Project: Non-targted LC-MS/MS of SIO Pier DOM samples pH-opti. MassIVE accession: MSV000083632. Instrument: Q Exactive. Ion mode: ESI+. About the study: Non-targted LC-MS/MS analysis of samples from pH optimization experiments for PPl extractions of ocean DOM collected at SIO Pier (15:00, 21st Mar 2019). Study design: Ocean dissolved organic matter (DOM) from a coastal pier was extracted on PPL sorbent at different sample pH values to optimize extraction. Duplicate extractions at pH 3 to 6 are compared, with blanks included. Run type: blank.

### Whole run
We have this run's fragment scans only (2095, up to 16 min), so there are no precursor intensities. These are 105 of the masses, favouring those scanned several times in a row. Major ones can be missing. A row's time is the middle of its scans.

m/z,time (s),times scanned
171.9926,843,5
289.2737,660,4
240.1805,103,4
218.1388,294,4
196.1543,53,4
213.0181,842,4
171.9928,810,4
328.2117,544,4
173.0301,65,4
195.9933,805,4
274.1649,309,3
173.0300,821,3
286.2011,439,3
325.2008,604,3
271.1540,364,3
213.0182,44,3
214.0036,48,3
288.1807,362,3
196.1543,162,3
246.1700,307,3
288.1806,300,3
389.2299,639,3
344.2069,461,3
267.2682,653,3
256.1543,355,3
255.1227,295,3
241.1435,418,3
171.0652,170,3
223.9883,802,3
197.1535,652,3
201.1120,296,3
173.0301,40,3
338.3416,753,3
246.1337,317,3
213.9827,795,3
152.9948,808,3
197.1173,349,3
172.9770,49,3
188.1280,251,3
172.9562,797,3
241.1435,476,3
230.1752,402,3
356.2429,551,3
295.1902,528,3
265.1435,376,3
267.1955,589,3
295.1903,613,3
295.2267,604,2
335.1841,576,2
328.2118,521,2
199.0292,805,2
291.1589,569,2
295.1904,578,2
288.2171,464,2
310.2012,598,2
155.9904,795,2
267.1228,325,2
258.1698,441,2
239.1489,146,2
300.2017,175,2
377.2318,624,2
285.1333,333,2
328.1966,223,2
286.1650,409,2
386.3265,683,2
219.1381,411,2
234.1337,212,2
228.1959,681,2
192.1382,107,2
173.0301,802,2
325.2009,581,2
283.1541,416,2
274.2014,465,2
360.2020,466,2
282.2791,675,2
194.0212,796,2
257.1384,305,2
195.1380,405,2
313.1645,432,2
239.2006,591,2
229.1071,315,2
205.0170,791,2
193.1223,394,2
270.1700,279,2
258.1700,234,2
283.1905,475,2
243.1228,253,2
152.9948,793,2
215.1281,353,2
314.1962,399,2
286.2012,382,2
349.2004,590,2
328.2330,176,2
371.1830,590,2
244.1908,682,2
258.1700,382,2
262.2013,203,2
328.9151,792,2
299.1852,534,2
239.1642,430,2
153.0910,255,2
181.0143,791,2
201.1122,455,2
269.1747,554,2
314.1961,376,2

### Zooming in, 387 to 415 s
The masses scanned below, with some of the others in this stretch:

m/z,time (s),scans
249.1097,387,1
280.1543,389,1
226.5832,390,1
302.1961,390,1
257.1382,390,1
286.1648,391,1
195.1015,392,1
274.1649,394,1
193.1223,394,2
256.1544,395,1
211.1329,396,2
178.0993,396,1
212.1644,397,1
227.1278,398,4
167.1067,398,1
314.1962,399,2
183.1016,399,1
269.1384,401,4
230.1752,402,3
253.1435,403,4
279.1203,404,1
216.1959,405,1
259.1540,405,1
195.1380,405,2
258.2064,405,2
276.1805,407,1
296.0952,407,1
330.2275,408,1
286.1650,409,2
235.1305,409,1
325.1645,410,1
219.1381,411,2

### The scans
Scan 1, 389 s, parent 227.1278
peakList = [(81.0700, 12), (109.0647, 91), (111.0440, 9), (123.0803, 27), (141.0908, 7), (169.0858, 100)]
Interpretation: Ion formula C12H19O4+; adduct and structure open.
Peak formulas, by exact mass:
- 81.0700 C6H9+ (loss of C6H10O4)
- 109.0647 C7H9O+ (loss of C5H10O3)
- 111.0440 C6H7O2+ (loss of C6H12O2)
- 141.0908 C8H13O2+ (loss of C4H6O2)
- 169.0858 C9H13O3+ (loss of C3H6O)

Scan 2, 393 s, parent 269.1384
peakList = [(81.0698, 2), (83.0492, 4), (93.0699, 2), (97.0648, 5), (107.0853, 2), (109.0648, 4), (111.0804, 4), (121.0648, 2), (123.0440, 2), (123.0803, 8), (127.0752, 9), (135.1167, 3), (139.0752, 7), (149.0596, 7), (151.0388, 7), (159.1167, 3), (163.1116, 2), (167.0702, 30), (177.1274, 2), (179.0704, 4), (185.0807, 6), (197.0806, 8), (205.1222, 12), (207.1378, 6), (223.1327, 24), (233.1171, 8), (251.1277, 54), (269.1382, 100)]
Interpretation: Ion formula C14H21O5+; adduct and structure open.
Peak formulas, by exact mass:
- 83.0492 C5H7O+ (loss of C9H14O4)
- 93.0699 C7H9+ (loss of C7H12O5)
- 97.0648 C6H9O+ (loss of C8H12O4)
- 109.0648 C7H9O+ (loss of C7H12O4)
- 111.0804 C7H11O+ (loss of C7H10O4)
- 121.0648 C8H9O+ (loss of C6H12O4)
- 127.0752 C7H11O2+ (loss of C7H10O3)
- 135.1167 C10H15+ (loss of C4H6O5)
- 139.0752 C8H11O2+ (loss of C6H10O3)
- 149.0596 C9H9O2+ (loss of C5H12O3)
- 151.0388 C8H7O3+ (loss of C6H14O2)
- 159.1167 C12H15+ (loss of C2H6O5)
- 167.0702 C9H11O3+ (loss of C5H10O2)
- 177.1274 C12H17O+ (loss of C2H4O4)
- 179.0704 C10H11O3+ (loss of C4H10O2)
- 185.0807 C9H13O4+ (loss of C5H8O)
- 197.0806 C10H13O4+ (loss of C4H8O)
- 205.1222 C13H17O2+ (loss of CH2O2 + H2O)
- 207.1378 C13H19O2+ (loss of CH2O3)
- 223.1327 C13H19O3+ (loss of CH2O2)
- 233.1171 C14H17O3+ (loss of 2 H2O)
- 251.1277 C14H19O4+ (loss of H2O)
- 269.1382 C14H21O5+ (precursor)

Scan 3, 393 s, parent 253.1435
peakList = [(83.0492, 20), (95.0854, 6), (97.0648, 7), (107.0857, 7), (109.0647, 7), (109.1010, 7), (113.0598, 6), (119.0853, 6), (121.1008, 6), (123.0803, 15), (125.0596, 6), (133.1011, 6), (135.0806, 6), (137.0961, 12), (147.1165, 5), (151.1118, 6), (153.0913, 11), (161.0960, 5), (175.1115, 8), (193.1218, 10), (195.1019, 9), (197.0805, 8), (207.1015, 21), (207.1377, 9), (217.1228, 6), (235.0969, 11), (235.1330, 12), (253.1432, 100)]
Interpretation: Ion formula C14H21O4+; adduct and structure open.
Peak formulas, by exact mass:
- 83.0492 C5H7O+ (loss of C9H14O3)
- 95.0854 C7H11+ (loss of C7H10O4)
- 97.0648 C6H9O+ (loss of C8H12O3)
- 107.0857 C8H11+ (loss of C6H10O4)
- 109.0647 C7H9O+ (loss of C7H12O3)
- 109.1010 C8H13+ (loss of C6H8O4)
- 113.0598 C6H9O2+ (loss of C8H12O2)
- 119.0853 C9H11+ (loss of C5H10O4)
- 121.1008 C9H13+ (loss of C5H8O4)
- 125.0596 C7H9O2+ (loss of C7H12O2)
- 133.1011 C10H13+ (loss of C4H8O4)
- 135.0806 C9H11O+ (loss of C5H10O3)
- 137.0961 C9H13O+ (loss of C5H8O3)
- 147.1165 C11H15+ (loss of C3H6O4)
- 151.1118 C10H15O+ (loss of C4H6O3)
- 153.0913 C9H13O2+ (loss of C5H8O2)
- 161.0960 C11H13O+ (loss of C3H8O3)
- 175.1115 C12H15O+ (loss of C2H6O3)
- 193.1218 C12H17O2+ (loss of C2H4O2)
- 195.1019 C11H15O3+ (loss of C3H6O)
- 197.0805 C10H13O4+ (loss of C4H8)
- 207.1015 C12H15O3+ (loss of C2H6O)
- 207.1377 C13H19O2+ (loss of CH2O2)
- 217.1228 C14H17O2+ (loss of 2 H2O)
- 235.1330 C14H19O3+ (loss of H2O)
- 253.1432 C14H21O4+ (precursor)

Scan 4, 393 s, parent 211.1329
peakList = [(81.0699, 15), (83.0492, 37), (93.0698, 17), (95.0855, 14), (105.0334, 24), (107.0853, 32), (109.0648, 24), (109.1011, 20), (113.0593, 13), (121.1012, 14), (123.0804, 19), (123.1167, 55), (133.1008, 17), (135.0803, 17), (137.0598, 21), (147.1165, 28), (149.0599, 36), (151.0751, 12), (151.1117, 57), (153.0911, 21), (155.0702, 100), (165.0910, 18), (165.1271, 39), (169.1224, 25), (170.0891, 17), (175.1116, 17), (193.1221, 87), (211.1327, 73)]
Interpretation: Ion formula C12H19O3+; adduct and structure open.
Peak formulas, by exact mass:
- 81.0699 C6H9+ (loss of C6H10O3)
- 83.0492 C5H7O+ (loss of C7H12O2)
- 93.0698 C7H9+ (loss of C5H10O3)
- 95.0855 C7H11+ (loss of C5H8O3)
- 105.0334 C7H5O+
- 107.0853 C8H11+ (loss of C4H8O3)
- 109.0648 C7H9O+ (loss of C5H10O2)
- 109.1011 C8H13+ (loss of C4H6O3)
- 113.0593 C6H9O2+ (loss of C6H10O)
- 121.1012 C9H13+ (loss of C3H6O3)
- 123.1167 C9H15+ (loss of C3H4O3)
- 133.1008 C10H13+ (loss of C2H6O3)
- 135.0803 C9H11O+ (loss of C3H8O2)
- 137.0598 C8H9O2+ (loss of C4H10O)
- 147.1165 C11H15+ (loss of CH2O2 + H2O)
- 149.0599 C9H9O2+
- 151.0751 C9H11O2+ (loss of C3H8O)
- 151.1117 C10H15O+ (loss of C2H4O2)
- 153.0911 C9H13O2+ (loss of C3H6O)
- 155.0702 C8H11O3+ (loss of C4H8)
- 165.0910 C10H13O2+ (loss of C2H6O)
- 165.1271 C11H17O+ (loss of CH2O2)
- 169.1224 C10H17O2+ (loss of C2H2O)
- 175.1116 C12H15O+ (loss of 2 H2O)
- 193.1221 C12H17O2+ (loss of H2O)
- 211.1327 C12H19O3+ (precursor)

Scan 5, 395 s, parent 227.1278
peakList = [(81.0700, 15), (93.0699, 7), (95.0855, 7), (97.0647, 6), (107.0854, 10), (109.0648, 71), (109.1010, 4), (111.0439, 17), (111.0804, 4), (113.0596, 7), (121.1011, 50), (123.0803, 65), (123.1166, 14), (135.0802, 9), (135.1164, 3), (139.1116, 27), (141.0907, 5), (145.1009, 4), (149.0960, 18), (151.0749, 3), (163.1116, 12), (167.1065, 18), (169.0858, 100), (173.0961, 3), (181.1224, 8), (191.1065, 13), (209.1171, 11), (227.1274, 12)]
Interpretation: Ion C12H19O4+, likely [M+H]+ of C12H18O4; structure open.
Peak formulas, by exact mass:
- 81.0700 C6H9+ (loss of C6H10O4)
- 93.0699 C7H9+ (loss of C5H10O4)
- 95.0855 C7H11+ (loss of C5H8O4)
- 97.0647 C6H9O+ (loss of C6H10O3)
- 107.0854 C8H11+ (loss of C4H8O4)
- 109.0648 C7H9O+ (loss of C5H10O3)
- 111.0439 C6H7O2+ (loss of C6H12O2)
- 113.0596 C6H9O2+ (loss of C6H10O2)
- 121.1011 C9H13+ (loss of C3H6O4)
- 123.1166 C9H15+ (loss of C3H4O4)
- 135.0802 C9H11O+ (loss of C3H8O3)
- 139.1116 C9H15O+ (loss of C3H4O3)
- 141.0907 C8H13O2+ (loss of C4H6O2)
- 145.1009 C11H13+
- 149.0960 C10H13O+ (loss of C2H6O3)
- 163.1116 C11H15O+ (loss of CH2O2 + H2O)
- 167.1065 C10H15O2+ (loss of C2H4O2)
- 169.0858 C9H13O3+ (loss of C3H6O)
- 181.1224 C11H17O2+ (loss of CH2O2)
- 191.1065 C12H15O2+ (loss of 2 H2O)
- 209.1171 C12H17O3+ (loss of H2O)
- 227.1274 C12H19O4+ (precursor)

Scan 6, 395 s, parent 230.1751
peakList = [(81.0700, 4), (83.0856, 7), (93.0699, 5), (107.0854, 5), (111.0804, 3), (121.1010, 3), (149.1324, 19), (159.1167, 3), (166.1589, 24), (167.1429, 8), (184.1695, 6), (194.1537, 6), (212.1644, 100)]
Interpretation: Ion C12H24NO3+, likely [M+H]+ of C12H23NO3; structure open. Class: Fatty Acyls.
Chance of each structure for C12H23NO3 [M+H]+:
- 12-amino-12-oxododecanoic acid, NC(=O)CCCCCCCCCCC(=O)O (in silico) (21%)
- something else (79%)
Peak formulas, by exact mass:
- 81.0700 C6H9+ (loss of C6H15NO3)
- 83.0856 C6H11+ (loss of C6H13NO3)
- 93.0699 C7H9+
- 107.0854 C8H11+
- 149.1324 C11H17+
- 166.1589 C11H20N+ (loss of CH2O2 + H2O)
- 167.1429 C11H19O+ (loss of CH5NO2)
- 184.1695 C11H22NO+ (loss of CH2O2)
- 194.1537 C12H20NO+ (loss of 2 H2O)
- 212.1644 C12H22NO2+ (loss of H2O)

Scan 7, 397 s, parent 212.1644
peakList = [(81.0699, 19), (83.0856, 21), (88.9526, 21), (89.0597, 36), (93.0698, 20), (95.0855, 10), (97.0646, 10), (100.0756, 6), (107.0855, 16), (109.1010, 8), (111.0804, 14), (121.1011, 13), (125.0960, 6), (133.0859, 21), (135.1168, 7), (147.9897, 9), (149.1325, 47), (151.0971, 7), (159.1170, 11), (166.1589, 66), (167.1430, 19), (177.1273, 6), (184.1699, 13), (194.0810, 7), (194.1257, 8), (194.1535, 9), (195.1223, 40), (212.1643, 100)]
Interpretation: Ion formula C12H22NO2+; adduct and structure open.
Peak formulas, by exact mass:
- 81.0699 C6H9+ (loss of C6H13NO2)
- 83.0856 C6H11+ (loss of C6H11NO2)
- 93.0698 C7H9+ (loss of C5H13NO2)
- 95.0855 C7H11+ (loss of C5H11NO2)
- 97.0646 C6H9O+ (loss of C6H13NO)
- 100.0756 C5H10NO+ (loss of C7H12O)
- 107.0855 C8H11+ (loss of C4H11NO2)
- 109.1010 C8H13+ (loss of C4H9NO2)
- 111.0804 C7H11O+ (loss of C5H11NO)
- 121.1011 C9H13+ (loss of C3H9NO2)
- 125.0960 C8H13O+ (loss of C4H9NO)
- 135.1168 C10H15+ (loss of C2H7NO2)
- 149.1325 C11H17+ (loss of CH5NO2)
- 159.1170 C12H15+ (loss of 2 H2O + NH3)
- 166.1589 C11H20N+ (loss of CH2O2)
- 167.1430 C11H19O+ (loss of CH3NO)
- 177.1273 C12H17O+ (loss of H2O + NH3)
- 184.1699 C11H22NO+ (loss of CO)
- 194.1535 C12H20NO+ (loss of H2O)
- 212.1643 C12H22NO2+ (precursor)

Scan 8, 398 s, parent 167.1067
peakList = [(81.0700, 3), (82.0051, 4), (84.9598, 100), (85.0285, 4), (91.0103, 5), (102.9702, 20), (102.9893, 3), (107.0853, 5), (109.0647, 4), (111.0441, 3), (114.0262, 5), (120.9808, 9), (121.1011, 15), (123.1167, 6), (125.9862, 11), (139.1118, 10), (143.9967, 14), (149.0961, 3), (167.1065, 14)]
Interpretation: Best ion formula, uncertain: C10H15O2+. Some main peaks are unassigned, so the spectrum may be mixed.

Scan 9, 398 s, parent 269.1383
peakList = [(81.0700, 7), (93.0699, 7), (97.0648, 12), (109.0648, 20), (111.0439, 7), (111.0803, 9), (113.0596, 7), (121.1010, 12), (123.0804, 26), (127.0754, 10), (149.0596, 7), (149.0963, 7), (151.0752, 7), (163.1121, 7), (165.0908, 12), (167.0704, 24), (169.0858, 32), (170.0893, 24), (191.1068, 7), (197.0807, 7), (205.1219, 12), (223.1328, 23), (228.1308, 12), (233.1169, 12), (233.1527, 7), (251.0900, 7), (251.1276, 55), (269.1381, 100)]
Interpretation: Ion formula C14H21O5+; adduct and structure open.
Peak formulas, by exact mass:
- 81.0700 C6H9+ (loss of C8H12O5)
- 93.0699 C7H9+ (loss of C7H12O5)
- 97.0648 C6H9O+ (loss of C8H12O4)
- 109.0648 C7H9O+ (loss of C7H12O4)
- 111.0439 C6H7O2+ (loss of C8H14O3)
- 111.0803 C7H11O+ (loss of C7H10O4)
- 113.0596 C6H9O2+ (loss of C8H12O3)
- 121.1010 C9H13+ (loss of C5H8O5)
- 127.0754 C7H11O2+ (loss of C7H10O3)
- 149.0596 C9H9O2+ (loss of C5H12O3)
- 149.0963 C10H13O+ (loss of C4H8O4)
- 151.0752 C9H11O2+ (loss of C5H10O3)
- 163.1121 C11H15O+ (loss of C3H6O4)
- 165.0908 C10H13O2+ (loss of C4H8O3)
- 167.0704 C9H11O3+ (loss of C5H10O2)
- 169.0858 C9H13O3+ (loss of C5H8O2)
- 191.1068 C12H15O2+ (loss of C2H6O3)
- 197.0807 C10H13O4+ (loss of C4H8O)
- 205.1219 C13H17O2+ (loss of CH2O2 + H2O)
- 223.1328 C13H19O3+ (loss of CH2O2)
- 233.1169 C14H17O3+ (loss of 2 H2O)
- 251.1276 C14H19O4+ (loss of H2O)
- 269.1381 C14H21O5+ (precursor)

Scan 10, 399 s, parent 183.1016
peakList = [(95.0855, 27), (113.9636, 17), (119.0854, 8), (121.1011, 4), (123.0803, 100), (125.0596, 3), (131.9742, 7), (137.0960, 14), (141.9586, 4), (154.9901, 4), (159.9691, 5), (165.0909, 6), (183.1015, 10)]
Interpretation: Ion formula C10H15O3+; adduct and structure open.
Peak formulas, by exact mass:
- 95.0855 C7H11+ (loss of C3H4O3)
- 119.0854 C9H11+ (loss of CH2O2 + H2O)
- 121.1011 C9H13+ (loss of CH2O3)
- 137.0960 C9H13O+ (loss of CH2O2)
- 165.0909 C10H13O2+ (loss of H2O)
- 183.1015 C10H15O3+ (precursor)

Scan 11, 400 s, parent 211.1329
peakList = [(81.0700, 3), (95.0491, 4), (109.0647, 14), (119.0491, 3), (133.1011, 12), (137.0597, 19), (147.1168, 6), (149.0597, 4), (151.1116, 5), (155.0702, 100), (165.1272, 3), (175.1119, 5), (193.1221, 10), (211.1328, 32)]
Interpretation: Ion C12H19O3+, likely [M+H]+ of C12H18O3; structure open.
Peak formulas, by exact mass:
- 109.0647 C7H9O+ (loss of C5H10O2)
- 133.1011 C10H13+ (loss of C2H6O3)
- 137.0597 C8H9O2+ (loss of C4H10O)
- 147.1168 C11H15+ (loss of CH2O2 + H2O)
- 151.1116 C10H15O+ (loss of C2H4O2)
- 155.0702 C8H11O3+ (loss of C4H8)
- 175.1119 C12H15O+ (loss of 2 H2O)
- 193.1221 C12H17O2+ (loss of H2O)
- 211.1328 C12H19O3+ (precursor)

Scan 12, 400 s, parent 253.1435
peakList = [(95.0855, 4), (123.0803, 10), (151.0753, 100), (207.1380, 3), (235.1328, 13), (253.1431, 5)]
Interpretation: Ion C14H21O4+, likely [M+H]+ of C14H20O4; structure open.
Peak formulas, by exact mass:
- 151.0753 C9H11O2+ (loss of C5H10O2)
- 235.1328 C14H19O3+ (loss of H2O)
- 253.1431 C14H21O4+ (precursor)

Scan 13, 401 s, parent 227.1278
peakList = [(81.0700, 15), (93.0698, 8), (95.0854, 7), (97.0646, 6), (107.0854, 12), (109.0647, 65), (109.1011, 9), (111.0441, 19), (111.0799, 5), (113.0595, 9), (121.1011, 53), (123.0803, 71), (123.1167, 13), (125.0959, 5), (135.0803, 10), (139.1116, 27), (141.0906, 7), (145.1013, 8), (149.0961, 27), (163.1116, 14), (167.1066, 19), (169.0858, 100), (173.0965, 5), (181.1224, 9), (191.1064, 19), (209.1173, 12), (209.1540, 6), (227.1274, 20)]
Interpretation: Ion C12H19O4+, likely [M+H]+ of C12H18O4; structure open.
Peak formulas, by exact mass:
- 81.0700 C6H9+ (loss of C6H10O4)
- 93.0698 C7H9+ (loss of C5H10O4)
- 95.0854 C7H11+ (loss of C5H8O4)
- 97.0646 C6H9O+ (loss of C6H10O3)
- 107.0854 C8H11+ (loss of C4H8O4)
- 109.0647 C7H9O+ (loss of C5H10O3)
- 109.1011 C8H13+ (loss of C4H6O4)
- 111.0441 C6H7O2+ (loss of C6H12O2)
- 111.0799 C7H11O+ (loss of C5H8O3)
- 113.0595 C6H9O2+ (loss of C6H10O2)
- 121.1011 C9H13+ (loss of C3H6O4)
- 123.1167 C9H15+ (loss of C3H4O4)
- 125.0959 C8H13O+ (loss of C4H6O3)
- 135.0803 C9H11O+ (loss of C3H8O3)
- 139.1116 C9H15O+ (loss of C3H4O3)
- 141.0906 C8H13O2+ (loss of C4H6O2)
- 145.1013 C11H13+
- 149.0961 C10H13O+ (loss of C2H6O3)
- 163.1116 C11H15O+ (loss of CH2O2 + H2O)
- 167.1066 C10H15O2+ (loss of C2H4O2)
- 169.0858 C9H13O3+ (loss of C3H6O)
- 173.0965 C12H13O+ (loss of 3 H2O)
- 181.1224 C11H17O2+ (loss of CH2O2)
- 191.1064 C12H15O2+ (loss of 2 H2O)
- 209.1173 C12H17O3+ (loss of H2O)
- 227.1274 C12H19O4+ (precursor)

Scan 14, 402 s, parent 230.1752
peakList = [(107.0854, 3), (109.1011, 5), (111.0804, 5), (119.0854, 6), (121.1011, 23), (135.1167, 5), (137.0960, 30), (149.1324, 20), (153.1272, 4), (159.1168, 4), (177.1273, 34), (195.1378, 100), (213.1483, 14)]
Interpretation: Ion C12H24NO3+, likely [M+NH4]+ of C12H20O3; structure open. Class: Lactones.
Peak formulas, by exact mass:
- 109.1011 C8H13+ (loss of C4H11NO3)
- 111.0804 C7H11O+ (loss of C5H13NO2)
- 119.0854 C9H11+
- 121.1011 C9H13+
- 135.1167 C10H15+
- 137.0960 C9H13O+
- 149.1324 C11H17+
- 177.1273 C12H17O+ (loss of 2 H2O + NH3)
- 195.1378 C12H19O2+ (loss of H2O + NH3)
- 213.1483 C12H21O3+ (loss of NH3)

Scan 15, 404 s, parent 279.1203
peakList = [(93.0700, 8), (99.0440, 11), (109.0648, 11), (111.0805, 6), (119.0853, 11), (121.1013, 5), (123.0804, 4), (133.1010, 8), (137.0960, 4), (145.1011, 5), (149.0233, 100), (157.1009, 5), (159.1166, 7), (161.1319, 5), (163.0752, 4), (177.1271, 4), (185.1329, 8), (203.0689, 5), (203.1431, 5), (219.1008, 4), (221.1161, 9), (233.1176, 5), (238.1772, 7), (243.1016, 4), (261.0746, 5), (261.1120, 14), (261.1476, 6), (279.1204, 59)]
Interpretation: Ion formula C13H20NaO5+; adduct and structure open. This ion alone may not settle the call.
Peak formulas, by exact mass:
- 93.0700 C7H9+ (loss of C6H11NaO5)
- 99.0440 C5H7O2+ (loss of C8H13NaO3)
- 109.0648 C7H9O+ (loss of C6H11NaO4)
- 111.0805 C7H11O+ (loss of C6H9NaO4)
- 119.0853 C9H11+ (loss of C4H9NaO5)
- 121.1013 C9H13+ (loss of C4H7NaO5)
- 133.1010 C10H13+ (loss of C3H7NaO5)
- 137.0960 C9H13O+ (loss of C4H7NaO4)
- 145.1011 C11H13+
- 149.0233 C8H5O3+
- 157.1009 C12H13+
- 159.1166 C12H15+
- 161.1319 C12H17+ (loss of CH3NaO5)
- 177.1271 C12H17O+ (loss of CH3NaO4)
- 221.1161 C13H17O3+
- 279.1204 C13H20NaO5+ (precursor)

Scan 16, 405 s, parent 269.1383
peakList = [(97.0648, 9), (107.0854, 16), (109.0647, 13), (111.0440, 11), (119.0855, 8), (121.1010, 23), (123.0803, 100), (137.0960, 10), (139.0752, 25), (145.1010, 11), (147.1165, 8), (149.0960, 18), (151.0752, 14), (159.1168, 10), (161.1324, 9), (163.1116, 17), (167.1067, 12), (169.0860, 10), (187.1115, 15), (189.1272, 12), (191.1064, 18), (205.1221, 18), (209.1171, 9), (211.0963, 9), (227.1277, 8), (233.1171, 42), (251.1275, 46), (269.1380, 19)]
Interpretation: Ion formula C14H21O5+; adduct and structure open.
Peak formulas, by exact mass:
- 97.0648 C6H9O+ (loss of C8H12O4)
- 107.0854 C8H11+ (loss of C6H10O5)
- 109.0647 C7H9O+ (loss of C7H12O4)
- 111.0440 C6H7O2+ (loss of C8H14O3)
- 119.0855 C9H11+ (loss of C5H10O5)
- 121.1010 C9H13+ (loss of C5H8O5)
- 137.0960 C9H13O+ (loss of C5H8O4)
- 139.0752 C8H11O2+ (loss of C6H10O3)
- 145.1010 C11H13+ (loss of C3H8O5)
- 147.1165 C11H15+ (loss of C3H6O5)
- 149.0960 C10H13O+ (loss of C4H8O4)
- 151.0752 C9H11O2+ (loss of C5H10O3)
- 159.1168 C12H15+ (loss of C2H6O5)
- 161.1324 C12H17+ (loss of C2H4O5)
- 163.1116 C11H15O+ (loss of C3H6O4)
- 167.1067 C10H15O2+ (loss of C4H6O3)
- 169.0860 C9H13O3+ (loss of C5H8O2)
- 187.1115 C13H15O+
- 189.1272 C13H17O+ (loss of CH4O4)
- 191.1064 C12H15O2+ (loss of C2H6O3)
- 205.1221 C13H17O2+ (loss of CH2O2 + H2O)
- 209.1171 C12H17O3+ (loss of C2H4O2)
- 211.0963 C11H15O4+ (loss of C3H6O)
- 227.1277 C12H19O4+ (loss of C2H2O)
- 233.1171 C14H17O3+ (loss of 2 H2O)
- 251.1275 C14H19O4+ (loss of H2O)
- 269.1380 C14H21O5+ (precursor)

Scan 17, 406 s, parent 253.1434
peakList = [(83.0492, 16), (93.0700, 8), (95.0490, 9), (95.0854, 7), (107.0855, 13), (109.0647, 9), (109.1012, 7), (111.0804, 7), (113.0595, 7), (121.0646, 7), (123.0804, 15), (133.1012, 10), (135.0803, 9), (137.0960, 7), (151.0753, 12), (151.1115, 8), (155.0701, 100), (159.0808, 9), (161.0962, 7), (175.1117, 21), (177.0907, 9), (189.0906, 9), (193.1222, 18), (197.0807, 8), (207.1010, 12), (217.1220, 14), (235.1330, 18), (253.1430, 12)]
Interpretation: Ion formula C14H21O4+; adduct and structure open.
Peak formulas, by exact mass:
- 83.0492 C5H7O+ (loss of C9H14O3)
- 93.0700 C7H9+ (loss of C7H12O4)
- 95.0490 C6H7O+ (loss of C8H14O3)
- 95.0854 C7H11+ (loss of C7H10O4)
- 107.0855 C8H11+ (loss of C6H10O4)
- 109.0647 C7H9O+ (loss of C7H12O3)
- 109.1012 C8H13+ (loss of C6H8O4)
- 111.0804 C7H11O+ (loss of C7H10O3)
- 113.0595 C6H9O2+ (loss of C8H12O2)
- 121.0646 C8H9O+ (loss of C6H12O3)
- 133.1012 C10H13+ (loss of C4H8O4)
- 135.0803 C9H11O+ (loss of C5H10O3)
- 137.0960 C9H13O+ (loss of C5H8O3)
- 151.0753 C9H11O2+ (loss of C5H10O2)
- 151.1115 C10H15O+ (loss of C4H6O3)
- 155.0701 C8H11O3+ (loss of C6H10O)
- 159.0808 C11H11O+
- 161.0962 C11H13O+ (loss of C3H8O3)
- 175.1117 C12H15O+ (loss of C2H6O3)
- 177.0907 C11H13O2+ (loss of C3H8O2)
- 189.0906 C12H13O2+
- 193.1222 C12H17O2+ (loss of C2H4O2)
- 197.0807 C10H13O4+ (loss of C4H8)
- 207.1010 C12H15O3+ (loss of C2H6O)
- 217.1220 C14H17O2+ (loss of 2 H2O)
- 235.1330 C14H19O3+ (loss of H2O)
- 253.1430 C14H21O4+ (precursor)

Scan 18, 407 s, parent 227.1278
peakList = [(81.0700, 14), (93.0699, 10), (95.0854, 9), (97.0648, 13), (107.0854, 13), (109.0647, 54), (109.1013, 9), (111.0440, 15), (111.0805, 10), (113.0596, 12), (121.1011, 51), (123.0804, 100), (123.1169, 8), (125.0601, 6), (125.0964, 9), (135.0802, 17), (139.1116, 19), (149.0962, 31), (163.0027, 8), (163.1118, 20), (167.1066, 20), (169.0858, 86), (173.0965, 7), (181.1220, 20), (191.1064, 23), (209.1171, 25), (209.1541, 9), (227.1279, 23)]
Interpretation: Ion formula C12H19O4+; adduct and structure open.
Peak formulas, by exact mass:
- 81.0700 C6H9+ (loss of C6H10O4)
- 93.0699 C7H9+ (loss of C5H10O4)
- 95.0854 C7H11+ (loss of C5H8O4)
- 97.0648 C6H9O+ (loss of C6H10O3)
- 107.0854 C8H11+ (loss of C4H8O4)
- 109.0647 C7H9O+ (loss of C5H10O3)
- 109.1013 C8H13+ (loss of C4H6O4)
- 111.0440 C6H7O2+ (loss of C6H12O2)
- 111.0805 C7H11O+ (loss of C5H8O3)
- 113.0596 C6H9O2+ (loss of C6H10O2)
- 121.1011 C9H13+ (loss of C3H6O4)
- 123.1169 C9H15+ (loss of C3H4O4)
- 125.0601 C7H9O2+ (loss of C5H10O2)
- 125.0964 C8H13O+ (loss of C4H6O3)
- 135.0802 C9H11O+ (loss of C3H8O3)
- 139.1116 C9H15O+ (loss of C3H4O3)
- 149.0962 C10H13O+ (loss of C2H6O3)
- 163.1118 C11H15O+ (loss of CH2O2 + H2O)
- 167.1066 C10H15O2+ (loss of C2H4O2)
- 169.0858 C9H13O3+ (loss of C3H6O)
- 173.0965 C12H13O+ (loss of 3 H2O)
- 181.1220 C11H17O2+ (loss of CH2O2)
- 191.1064 C12H15O2+ (loss of 2 H2O)
- 209.1171 C12H17O3+ (loss of H2O)
- 227.1279 C12H19O4+ (precursor)

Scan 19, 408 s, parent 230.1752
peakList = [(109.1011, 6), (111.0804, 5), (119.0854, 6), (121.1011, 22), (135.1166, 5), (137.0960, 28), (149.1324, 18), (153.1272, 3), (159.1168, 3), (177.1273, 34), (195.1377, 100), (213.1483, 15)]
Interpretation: Ion C12H24NO3+, likely [M+NH4]+ of C12H20O3; structure open. Class: Lactones.
Peak formulas, by exact mass:
- 109.1011 C8H13+ (loss of C4H11NO3)
- 111.0804 C7H11O+ (loss of C5H13NO2)
- 119.0854 C9H11+
- 121.1011 C9H13+
- 135.1166 C10H15+
- 137.0960 C9H13O+
- 149.1324 C11H17+
- 177.1273 C12H17O+ (loss of 2 H2O + NH3)
- 195.1377 C12H19O2+ (loss of H2O + NH3)
- 213.1483 C12H21O3+ (loss of NH3)

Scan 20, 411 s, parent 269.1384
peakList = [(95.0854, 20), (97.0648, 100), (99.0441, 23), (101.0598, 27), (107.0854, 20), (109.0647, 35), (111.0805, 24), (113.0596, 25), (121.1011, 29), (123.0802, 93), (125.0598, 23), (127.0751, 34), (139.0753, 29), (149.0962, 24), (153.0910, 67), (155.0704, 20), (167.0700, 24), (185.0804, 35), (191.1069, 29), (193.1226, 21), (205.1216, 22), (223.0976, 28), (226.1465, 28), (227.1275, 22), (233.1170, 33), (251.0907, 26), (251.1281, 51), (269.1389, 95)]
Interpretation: Ion formula C14H21O5+; adduct and structure open.
Peak formulas, by exact mass:
- 95.0854 C7H11+ (loss of C7H10O5)
- 97.0648 C6H9O+ (loss of C8H12O4)
- 99.0441 C5H7O2+ (loss of C9H14O3)
- 101.0598 C5H9O2+ (loss of C9H12O3)
- 107.0854 C8H11+ (loss of C6H10O5)
- 109.0647 C7H9O+ (loss of C7H12O4)
- 111.0805 C7H11O+ (loss of C7H10O4)
- 113.0596 C6H9O2+ (loss of C8H12O3)
- 121.1011 C9H13+ (loss of C5H8O5)
- 125.0598 C7H9O2+ (loss of C7H12O3)
- 127.0751 C7H11O2+ (loss of C7H10O3)
- 139.0753 C8H11O2+ (loss of C6H10O3)
- 149.0962 C10H13O+ (loss of C4H8O4)
- 153.0910 C9H13O2+ (loss of C5H8O3)
- 155.0704 C8H11O3+ (loss of C6H10O2)
- 167.0700 C9H11O3+ (loss of C5H10O2)
- 185.0804 C9H13O4+ (loss of C5H8O)
- 191.1069 C12H15O2+ (loss of C2H6O3)
- 193.1226 C12H17O2+ (loss of C2H4O3)
- 205.1216 C13H17O2+ (loss of CH2O2 + H2O)
- 227.1275 C12H19O4+ (loss of C2H2O)
- 233.1170 C14H17O3+ (loss of 2 H2O)
- 251.1281 C14H19O4+ (loss of H2O)
- 269.1389 C14H21O5+ (precursor)

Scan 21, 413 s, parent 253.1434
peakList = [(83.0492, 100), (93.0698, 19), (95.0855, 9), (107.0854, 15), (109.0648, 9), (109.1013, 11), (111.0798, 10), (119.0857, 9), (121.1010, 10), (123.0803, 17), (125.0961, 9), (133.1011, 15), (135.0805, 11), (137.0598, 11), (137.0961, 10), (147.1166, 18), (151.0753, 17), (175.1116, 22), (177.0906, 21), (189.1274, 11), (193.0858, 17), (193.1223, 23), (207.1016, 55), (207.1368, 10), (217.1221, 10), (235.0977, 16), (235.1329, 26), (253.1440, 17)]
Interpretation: Ion formula C14H21O4+; adduct and structure open.
Peak formulas, by exact mass:
- 83.0492 C5H7O+ (loss of C9H14O3)
- 93.0698 C7H9+ (loss of C7H12O4)
- 95.0855 C7H11+ (loss of C7H10O4)
- 107.0854 C8H11+ (loss of C6H10O4)
- 109.0648 C7H9O+ (loss of C7H12O3)
- 109.1013 C8H13+ (loss of C6H8O4)
- 111.0798 C7H11O+ (loss of C7H10O3)
- 119.0857 C9H11+ (loss of C5H10O4)
- 121.1010 C9H13+ (loss of C5H8O4)
- 125.0961 C8H13O+ (loss of C6H8O3)
- 133.1011 C10H13+ (loss of C4H8O4)
- 135.0805 C9H11O+ (loss of C5H10O3)
- 137.0598 C8H9O2+ (loss of C6H12O2)
- 137.0961 C9H13O+ (loss of C5H8O3)
- 147.1166 C11H15+ (loss of C3H6O4)
- 151.0753 C9H11O2+ (loss of C5H10O2)
- 175.1116 C12H15O+ (loss of C2H6O3)
- 177.0906 C11H13O2+ (loss of C3H8O2)
- 189.1274 C13H17O+ (loss of CH2O2 + H2O)
- 193.0858 C11H13O3+ (loss of C3H8O)
- 193.1223 C12H17O2+ (loss of C2H4O2)
- 207.1016 C12H15O3+ (loss of C2H6O)
- 217.1221 C14H17O2+ (loss of 2 H2O)
- 235.1329 C14H19O3+ (loss of H2O)
- 253.1440 C14H21O4+ (precursor)

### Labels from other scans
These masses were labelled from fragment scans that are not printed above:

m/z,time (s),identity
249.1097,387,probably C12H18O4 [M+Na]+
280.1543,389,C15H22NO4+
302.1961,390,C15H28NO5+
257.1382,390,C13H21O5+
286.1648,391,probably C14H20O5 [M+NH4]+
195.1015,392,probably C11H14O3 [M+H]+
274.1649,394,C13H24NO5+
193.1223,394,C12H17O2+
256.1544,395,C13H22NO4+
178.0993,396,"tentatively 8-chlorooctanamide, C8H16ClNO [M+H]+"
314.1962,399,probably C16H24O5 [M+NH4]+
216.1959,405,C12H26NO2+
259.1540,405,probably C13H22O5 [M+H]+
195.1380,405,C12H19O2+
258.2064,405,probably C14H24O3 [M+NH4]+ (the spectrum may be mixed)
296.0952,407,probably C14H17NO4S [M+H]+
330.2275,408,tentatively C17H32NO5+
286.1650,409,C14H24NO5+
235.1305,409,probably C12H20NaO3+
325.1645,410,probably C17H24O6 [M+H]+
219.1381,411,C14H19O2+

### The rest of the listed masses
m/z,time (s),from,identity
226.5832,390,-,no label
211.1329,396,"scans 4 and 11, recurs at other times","probably C12H18O3 [M+H]+ (perhaps background, or a peak's tail)"
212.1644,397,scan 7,C12H22NO2+
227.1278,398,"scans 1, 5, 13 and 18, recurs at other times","probably C12H18O4 [M+H]+ (perhaps background, or a peak's tail)"
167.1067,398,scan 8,tentatively C10H15O2+ (the spectrum may be mixed)
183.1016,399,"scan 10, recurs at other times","C10H15O3+ (perhaps background, or a peak's tail)"
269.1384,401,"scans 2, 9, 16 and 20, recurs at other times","C14H21O5+ (perhaps background, or a peak's tail)"
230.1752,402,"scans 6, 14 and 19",probably C12H23NO3 [M+H]+
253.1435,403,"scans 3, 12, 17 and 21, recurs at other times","probably C14H20O4 [M+H]+ (perhaps background, or a peak's tail)"
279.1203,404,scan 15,probably C13H20NaO5+
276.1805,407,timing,probably [M+NH4]+ of the molecule that gives 259.1540 (C13H22O5)

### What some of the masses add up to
- At 405 s, 2 masses probably come from one molecule, C13H22O5: 259.1540 [M+H]+ and 276.1805 [M+NH4]+.